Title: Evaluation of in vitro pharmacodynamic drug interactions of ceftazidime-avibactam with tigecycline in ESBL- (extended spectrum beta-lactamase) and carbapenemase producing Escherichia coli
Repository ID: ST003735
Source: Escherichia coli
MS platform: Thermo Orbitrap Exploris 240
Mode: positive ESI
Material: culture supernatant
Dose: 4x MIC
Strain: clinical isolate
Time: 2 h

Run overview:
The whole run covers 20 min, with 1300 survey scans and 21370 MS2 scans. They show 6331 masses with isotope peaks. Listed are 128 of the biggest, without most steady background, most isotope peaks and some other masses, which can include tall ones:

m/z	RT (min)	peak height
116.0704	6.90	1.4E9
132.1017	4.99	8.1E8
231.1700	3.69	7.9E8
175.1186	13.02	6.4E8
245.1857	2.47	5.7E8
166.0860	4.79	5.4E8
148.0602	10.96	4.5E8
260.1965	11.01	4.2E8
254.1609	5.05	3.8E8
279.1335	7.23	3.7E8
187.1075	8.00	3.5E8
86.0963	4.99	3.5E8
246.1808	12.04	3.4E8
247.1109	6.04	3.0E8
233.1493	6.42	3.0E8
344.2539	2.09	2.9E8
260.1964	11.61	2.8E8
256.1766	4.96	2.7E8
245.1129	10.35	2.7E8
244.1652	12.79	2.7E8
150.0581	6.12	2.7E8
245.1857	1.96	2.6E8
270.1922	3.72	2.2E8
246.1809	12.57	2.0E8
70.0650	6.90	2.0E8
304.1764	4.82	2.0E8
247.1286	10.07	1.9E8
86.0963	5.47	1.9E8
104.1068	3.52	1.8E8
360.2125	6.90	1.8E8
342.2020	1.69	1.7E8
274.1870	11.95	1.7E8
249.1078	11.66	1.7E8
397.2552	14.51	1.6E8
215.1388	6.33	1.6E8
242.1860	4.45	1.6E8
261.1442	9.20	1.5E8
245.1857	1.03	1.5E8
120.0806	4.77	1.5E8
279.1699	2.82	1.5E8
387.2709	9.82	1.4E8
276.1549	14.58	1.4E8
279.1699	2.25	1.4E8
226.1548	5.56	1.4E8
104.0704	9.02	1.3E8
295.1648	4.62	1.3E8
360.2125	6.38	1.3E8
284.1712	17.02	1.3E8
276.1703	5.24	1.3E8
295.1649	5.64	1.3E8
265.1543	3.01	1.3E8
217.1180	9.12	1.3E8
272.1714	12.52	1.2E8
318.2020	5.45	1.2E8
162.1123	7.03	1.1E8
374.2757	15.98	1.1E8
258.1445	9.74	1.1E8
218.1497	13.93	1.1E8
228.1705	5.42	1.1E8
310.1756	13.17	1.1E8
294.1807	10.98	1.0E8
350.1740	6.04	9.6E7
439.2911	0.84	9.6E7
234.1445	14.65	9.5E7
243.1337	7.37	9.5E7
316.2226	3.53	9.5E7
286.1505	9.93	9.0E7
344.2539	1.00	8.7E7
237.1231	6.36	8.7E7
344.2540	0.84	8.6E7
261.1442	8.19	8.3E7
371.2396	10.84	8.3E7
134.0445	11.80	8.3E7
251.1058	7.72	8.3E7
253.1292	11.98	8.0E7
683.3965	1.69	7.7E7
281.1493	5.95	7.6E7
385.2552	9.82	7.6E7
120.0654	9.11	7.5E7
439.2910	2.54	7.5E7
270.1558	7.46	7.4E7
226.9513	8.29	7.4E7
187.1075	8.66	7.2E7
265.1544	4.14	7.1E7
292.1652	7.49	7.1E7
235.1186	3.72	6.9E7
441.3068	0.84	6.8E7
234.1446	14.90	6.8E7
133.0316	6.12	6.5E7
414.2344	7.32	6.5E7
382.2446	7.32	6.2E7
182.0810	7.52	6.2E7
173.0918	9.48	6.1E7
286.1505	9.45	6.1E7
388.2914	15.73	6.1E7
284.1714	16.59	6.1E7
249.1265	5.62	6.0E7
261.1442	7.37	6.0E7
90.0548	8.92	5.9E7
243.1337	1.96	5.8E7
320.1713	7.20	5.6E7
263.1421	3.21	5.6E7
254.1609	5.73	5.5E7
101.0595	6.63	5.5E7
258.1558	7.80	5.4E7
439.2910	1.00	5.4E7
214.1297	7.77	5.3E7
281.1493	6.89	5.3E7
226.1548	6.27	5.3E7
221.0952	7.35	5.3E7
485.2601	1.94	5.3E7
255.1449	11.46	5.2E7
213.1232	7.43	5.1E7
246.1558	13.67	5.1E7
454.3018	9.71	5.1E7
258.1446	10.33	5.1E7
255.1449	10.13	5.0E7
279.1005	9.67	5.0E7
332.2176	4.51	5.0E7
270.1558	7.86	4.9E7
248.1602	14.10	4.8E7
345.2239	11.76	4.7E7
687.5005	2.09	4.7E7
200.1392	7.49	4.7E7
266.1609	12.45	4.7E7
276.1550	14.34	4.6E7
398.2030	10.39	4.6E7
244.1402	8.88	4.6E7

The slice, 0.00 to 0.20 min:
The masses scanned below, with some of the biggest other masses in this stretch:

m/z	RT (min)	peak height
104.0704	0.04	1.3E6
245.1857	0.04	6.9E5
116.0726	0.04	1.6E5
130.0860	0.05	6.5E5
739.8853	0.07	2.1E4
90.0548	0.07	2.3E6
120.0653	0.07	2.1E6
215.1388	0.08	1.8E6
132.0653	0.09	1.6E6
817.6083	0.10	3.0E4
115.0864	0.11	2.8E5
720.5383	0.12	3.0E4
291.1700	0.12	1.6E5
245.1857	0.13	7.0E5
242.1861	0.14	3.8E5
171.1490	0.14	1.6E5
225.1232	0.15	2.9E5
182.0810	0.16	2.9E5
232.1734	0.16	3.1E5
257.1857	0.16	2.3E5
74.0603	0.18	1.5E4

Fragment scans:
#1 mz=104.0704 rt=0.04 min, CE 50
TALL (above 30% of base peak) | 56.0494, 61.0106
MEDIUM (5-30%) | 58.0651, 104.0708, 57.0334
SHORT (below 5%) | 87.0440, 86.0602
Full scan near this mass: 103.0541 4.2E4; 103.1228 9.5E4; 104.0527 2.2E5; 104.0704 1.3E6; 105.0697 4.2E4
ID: C4H10NO2+; most likely C4H9NO2 as [M+H]+. No structure assigned.
Peaks: 104.0708 = C4H10NO2+ precursor; 87.0440 = C4H7O2+ (NH3 lost); 58.0651 = C3H8N+ (CH2O2 lost); 57.0334 = C3H5O+ (CH5NO lost); 56.0494 = C3H6N+ (CH4O2 lost)
Chance of each structure for C4H9NO2 [M+H]+: (3-aminooxetan-3-yl)methanol, NC1(CO)COC1 (0.11); something else (0.89)

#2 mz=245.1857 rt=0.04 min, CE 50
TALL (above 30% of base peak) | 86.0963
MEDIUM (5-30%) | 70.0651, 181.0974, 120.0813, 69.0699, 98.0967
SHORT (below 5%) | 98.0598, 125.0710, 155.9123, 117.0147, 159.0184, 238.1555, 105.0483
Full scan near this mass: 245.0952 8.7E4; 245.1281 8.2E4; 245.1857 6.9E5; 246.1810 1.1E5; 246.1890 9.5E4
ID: Tentatively H-Leu-Ile-OH, CCC(C)C(NC(=O)C(N)CC(C)C)C(=O)O or a related isomer (C12H24N2O3, [M+H]+).
Peaks: 125.0710 = C6H9N2O+; 120.0813 = C8H10N+; 98.0967 = C6H12N+ (C6H13NO3 lost); 98.0598 = C5H8NO+ (C7H17NO2 lost); 86.0963 = C5H12N+ (C7H13NO3 lost); 70.0651 = C4H8N+ (C8H17NO3 lost); 69.0699 = C5H9+ (C7H16N2O3 lost)

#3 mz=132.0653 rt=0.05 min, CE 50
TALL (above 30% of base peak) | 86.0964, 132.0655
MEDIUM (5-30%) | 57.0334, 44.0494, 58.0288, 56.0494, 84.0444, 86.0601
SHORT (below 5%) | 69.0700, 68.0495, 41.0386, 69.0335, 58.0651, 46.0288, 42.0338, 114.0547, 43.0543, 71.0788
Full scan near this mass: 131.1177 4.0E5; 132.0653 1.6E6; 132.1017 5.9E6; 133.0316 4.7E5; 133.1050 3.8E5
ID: Ion formula C5H10NO3+; adduct and structure open. Much of the strong signal is not assigned to this ion. The spectrum may be mixed.

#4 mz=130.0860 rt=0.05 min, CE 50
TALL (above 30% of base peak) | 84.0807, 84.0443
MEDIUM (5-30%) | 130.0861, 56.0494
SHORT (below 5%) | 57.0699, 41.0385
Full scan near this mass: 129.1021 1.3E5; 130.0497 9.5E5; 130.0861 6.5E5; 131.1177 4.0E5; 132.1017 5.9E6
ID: [M+H]+ of C6H11NO2; best candidate, uncertain: Pipecolic acid, O=C(O)C1CCCCN1. Likely class: Carboxylic acids and derivatives. The spectrum may be mixed.
Peaks: 130.0861 = C6H12NO2+ precursor; 84.0807 = C5H10N+ (CH2O2 lost); 84.0443 = C4H6NO+ (C2H6O lost); 56.0494 = C3H6N+ (C3H6O2 lost)
Chance of each structure for C6H11NO2 [M+H]+: Pipecolic acid, O=C(O)C1CCCCN1 (0.70); something else (0.30)

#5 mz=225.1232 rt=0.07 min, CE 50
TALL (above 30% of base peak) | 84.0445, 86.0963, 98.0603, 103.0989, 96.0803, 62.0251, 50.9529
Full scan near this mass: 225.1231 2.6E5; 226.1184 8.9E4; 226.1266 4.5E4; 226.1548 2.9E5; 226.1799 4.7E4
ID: Tentative composition C11H17N2O3+.
Peaks: 98.0603 = C5H8NO+ (C6H9NO2 lost); 96.0803 = C6H10N+ (C5H7NO3 lost); 86.0963 = C5H12N+ (C6H5NO3 lost); 84.0445 = C4H6NO+ (C7H11NO2 lost)
Chance of each structure: Pyroglutamylleucine, CC(C)CC(NC(=O)C1CCC(=O)N1)C(=O)O as [M+H-H2O]+ (0.05); CC(C)CC1NC(=O)C2CC(=O)CN2C1=O as [M+H]+ (in silico) (0.05); CC1=C(C)N(C2CCC(=O)NC2=O)CCO1 as [M+H]+ (0.04); something else (0.86)

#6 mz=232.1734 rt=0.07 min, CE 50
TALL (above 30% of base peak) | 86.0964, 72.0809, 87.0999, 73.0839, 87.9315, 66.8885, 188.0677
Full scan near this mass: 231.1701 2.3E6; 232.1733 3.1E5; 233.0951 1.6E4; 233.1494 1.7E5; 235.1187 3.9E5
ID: Ion formula C11H23N2O3+; adduct and structure open. The selected precursor is its M+1 isotope peak.

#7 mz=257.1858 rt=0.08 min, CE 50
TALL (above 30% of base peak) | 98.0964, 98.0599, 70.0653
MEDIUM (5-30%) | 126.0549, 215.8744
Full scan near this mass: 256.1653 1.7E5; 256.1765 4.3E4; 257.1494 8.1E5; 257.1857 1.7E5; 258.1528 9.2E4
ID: Tentative composition C13H25N2O3+. The spectrum may be mixed.
Peaks: 126.0549 = C6H8NO2+ (C7H17NO lost); 98.0964 = C6H12N+ (C7H13NO3 lost); 98.0599 = C5H8NO+ (C8H17NO2 lost); 70.0653 = C4H8N+ (C9H17NO3 lost)

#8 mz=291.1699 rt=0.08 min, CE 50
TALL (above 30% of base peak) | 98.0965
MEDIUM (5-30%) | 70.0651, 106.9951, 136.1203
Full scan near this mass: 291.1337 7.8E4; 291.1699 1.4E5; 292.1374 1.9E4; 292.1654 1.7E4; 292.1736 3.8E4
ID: [M+H]+ of C16H22N2O3, probably ethyl piperidinoacetylaminobenzoate, CCOC(=O)c1ccc(NC(=O)CN2CCCCC2)cc1.
Peaks: 98.0965 = C6H12N+ (C10H11NO3 lost); 70.0651 = C4H8N+
Chance of each structure for C16H22N2O3 [M+H]+: ethyl piperidinoacetylaminobenzoate, CCOC(=O)c1ccc(NC(=O)CN2CCCCC2)cc1 (0.79); something else (0.21)

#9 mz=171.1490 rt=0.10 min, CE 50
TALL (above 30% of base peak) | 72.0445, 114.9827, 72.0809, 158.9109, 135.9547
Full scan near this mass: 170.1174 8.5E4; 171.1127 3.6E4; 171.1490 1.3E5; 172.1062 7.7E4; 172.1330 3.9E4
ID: C9H19N2O+; most likely C9H18N2O as [M+H]+. No structure assigned. Much of the strong signal is not assigned to this ion.

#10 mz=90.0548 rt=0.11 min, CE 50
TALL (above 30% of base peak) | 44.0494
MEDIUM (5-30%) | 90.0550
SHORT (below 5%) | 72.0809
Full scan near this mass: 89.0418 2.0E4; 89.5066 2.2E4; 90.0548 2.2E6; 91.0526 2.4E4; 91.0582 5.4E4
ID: [M+H]+ of C3H7NO2; best candidate, uncertain: Alanine, CC(N)C(=O)O. Likely class: Carboxylic acids and derivatives.
Peaks: 90.0550 = C3H8NO2+ precursor; 44.0494 = C2H6N+ (CH2O2 lost)
Chance of each structure for C3H7NO2 [M+H]+: Alanine, CC(N)C(=O)O (0.51); Sarcosine, CNCC(=O)O (0.13); something else (0.36)

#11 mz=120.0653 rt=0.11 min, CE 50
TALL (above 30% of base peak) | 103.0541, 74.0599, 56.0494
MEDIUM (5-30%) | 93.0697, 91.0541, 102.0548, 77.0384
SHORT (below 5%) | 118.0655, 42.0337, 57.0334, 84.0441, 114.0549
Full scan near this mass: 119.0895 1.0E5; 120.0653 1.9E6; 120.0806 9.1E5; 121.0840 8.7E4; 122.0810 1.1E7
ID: Ion formula C4H10NO3+; adduct and structure open.

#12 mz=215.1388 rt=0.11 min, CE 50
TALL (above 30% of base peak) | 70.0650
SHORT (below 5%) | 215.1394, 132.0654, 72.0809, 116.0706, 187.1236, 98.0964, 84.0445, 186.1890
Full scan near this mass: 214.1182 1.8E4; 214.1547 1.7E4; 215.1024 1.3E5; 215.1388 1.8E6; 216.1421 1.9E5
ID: [M+H]+ of C10H18N2O3; probably H-Pro-Val-OH, CC(C)C(NC(=O)C1CCCN1)C(=O)O or a near isomer. Likely class: Carboxylic acids and derivatives.
Peaks: 215.1394 = C10H19N2O3+ precursor; 70.0650 = C4H8N+ (C6H11NO3 lost)

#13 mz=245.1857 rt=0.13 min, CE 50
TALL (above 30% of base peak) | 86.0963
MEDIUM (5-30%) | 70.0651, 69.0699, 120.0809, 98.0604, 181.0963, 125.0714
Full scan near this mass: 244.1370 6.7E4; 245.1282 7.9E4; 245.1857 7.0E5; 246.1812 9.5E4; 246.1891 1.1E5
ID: Tentatively H-Leu-Ile-OH, CCC(C)C(NC(=O)C(N)CC(C)C)C(=O)O or a related isomer (C12H24N2O3, [M+H]+).
Peaks: 125.0714 = C6H9N2O+; 120.0809 = C8H10N+; 98.0604 = C5H8NO+ (C7H17NO2 lost); 86.0963 = C5H12N+ (C7H13NO3 lost); 70.0651 = C4H8N+ (C8H17NO3 lost); 69.0699 = C5H9+ (C7H16N2O3 lost)

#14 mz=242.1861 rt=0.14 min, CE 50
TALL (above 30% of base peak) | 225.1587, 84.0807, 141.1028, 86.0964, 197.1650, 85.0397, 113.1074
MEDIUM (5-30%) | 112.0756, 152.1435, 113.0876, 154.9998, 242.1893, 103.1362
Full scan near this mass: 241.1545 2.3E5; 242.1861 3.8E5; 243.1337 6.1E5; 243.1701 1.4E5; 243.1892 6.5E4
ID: C12H24N3O2+; most likely C12H23N3O2 as [M+H]+. No structure assigned.
Peaks: 225.1587 = C12H21N2O2+ (NH3 lost); 197.1650 = C11H21N2O+ (CH3NO lost); 152.1435 = C10H18N+ (C2H6N2O2 lost); 141.1028 = C7H13N2O+ (C5H11NO lost); 113.1074 = C6H13N2+ (C6H11NO2 lost); 112.0756 = C6H10NO+ (C6H14N2O lost); 86.0964 = C5H12N+ (C7H12N2O2 lost); 85.0397 = C3H5N2O+ (C9H19NO lost); 84.0807 = C5H10N+ (C7H14N2O2 lost)
Chance of each structure for C12H23N3O2 [M+H]+: 3-(4-aminobutyl)-6-(2-methylpropyl)piperazine-2,5-dione, CC(C)CC1NC(=O)C(CCCCN)NC1=O (0.34); 3-(4-aminobutyl)-6-[(2S)-butan-2-yl]piperazine-2,5-dione, CCC(C)C1NC(=O)C(CCCCN)NC1=O (in silico) (0.12); something else (0.54)

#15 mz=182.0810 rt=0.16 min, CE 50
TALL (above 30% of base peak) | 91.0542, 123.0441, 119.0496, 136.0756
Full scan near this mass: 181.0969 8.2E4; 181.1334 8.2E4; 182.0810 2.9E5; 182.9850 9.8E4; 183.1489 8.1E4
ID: Tentatively Tyrosine, NC(Cc1ccc(O)cc1)C(=O)O or a related isomer (C9H11NO3, [M+H]+).
Peaks: 136.0756 = C8H10NO+ (CH2O2 lost); 123.0441 = C7H7O2+ (C2H5NO lost); 119.0496 = C8H7O+ (CH5NO2 lost); 91.0542 = C7H7+ (C2H5NO3 lost)
Chance of each structure for C9H11NO3 [M+H]+: Tyrosine, NC(Cc1ccc(O)cc1)C(=O)O (0.48); o-Tyrosine, NC(Cc1ccccc1O)C(=O)O (0.05); 3-Hydroxyphenylalanine, NC(Cc1cccc(O)c1)C(=O)O (0.04); something else (0.43)

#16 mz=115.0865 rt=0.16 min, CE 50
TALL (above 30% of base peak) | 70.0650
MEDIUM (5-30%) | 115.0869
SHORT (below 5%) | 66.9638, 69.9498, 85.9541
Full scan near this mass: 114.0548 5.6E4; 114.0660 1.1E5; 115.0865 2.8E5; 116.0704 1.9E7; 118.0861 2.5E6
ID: C5H11N2O+; most likely C5H10N2O as [M+H]+. No structure assigned.
Peaks: 115.0869 = C5H11N2O+ precursor; 70.0650 = C4H8N+ (CH3NO lost)

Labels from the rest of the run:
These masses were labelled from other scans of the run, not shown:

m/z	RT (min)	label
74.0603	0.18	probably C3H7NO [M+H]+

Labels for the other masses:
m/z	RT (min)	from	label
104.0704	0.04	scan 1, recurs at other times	probably C4H9NO2 [M+H]+ (perhaps background, or a peak's tail)
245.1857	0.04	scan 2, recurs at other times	tentatively H-Leu-Ile-OH or an isomer, C12H24N2O3 [M+H]+ (perhaps background, or a peak's tail)
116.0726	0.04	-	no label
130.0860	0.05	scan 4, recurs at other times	tentatively Pipecolic acid, C6H11NO2 [M+H]+ (the spectrum may be mixed) (perhaps background, or a peak's tail)
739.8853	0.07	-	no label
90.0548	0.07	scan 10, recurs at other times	tentatively Alanine, C3H7NO2 [M+H]+ (perhaps background, or a peak's tail)
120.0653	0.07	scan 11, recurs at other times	probably C4H10NO3+ (perhaps background, or a peak's tail)
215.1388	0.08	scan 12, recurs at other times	likely H-Pro-Val-OH or an isomer, C10H18N2O3 [M+H]+ (perhaps background, or a peak's tail)
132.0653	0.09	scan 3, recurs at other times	probably C5H10NO3+ (the spectrum may be mixed) (perhaps background, or a peak's tail)
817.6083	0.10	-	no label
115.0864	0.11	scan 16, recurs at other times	probably C5H10N2O [M+H]+ (perhaps background, or a peak's tail)
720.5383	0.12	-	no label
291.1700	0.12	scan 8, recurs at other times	likely ethyl piperidinoacetylaminobenzoate, C16H22N2O3 [M+H]+ (perhaps background, or a peak's tail)
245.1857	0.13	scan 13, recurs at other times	tentatively H-Leu-Ile-OH or an isomer, C12H24N2O3 [M+H]+ (perhaps background, or a peak's tail)
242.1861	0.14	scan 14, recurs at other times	probably C12H23N3O2 [M+H]+ (perhaps background, or a peak's tail)
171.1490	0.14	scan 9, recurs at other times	probably C9H18N2O [M+H]+ (the spectrum may be mixed) (perhaps background, or a peak's tail)
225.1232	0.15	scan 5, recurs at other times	tentatively C11H17N2O3+ (perhaps background, or a peak's tail)
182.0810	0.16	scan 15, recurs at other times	tentatively Tyrosine or an isomer, C9H11NO3 [M+H]+ (perhaps background, or a peak's tail)
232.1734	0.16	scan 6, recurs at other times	perhaps an isotope peak of C11H23N2O3+ (perhaps background, or a peak's tail)
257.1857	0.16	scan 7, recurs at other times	tentatively C13H25N2O3+ (the spectrum may be mixed) (perhaps background, or a peak's tail)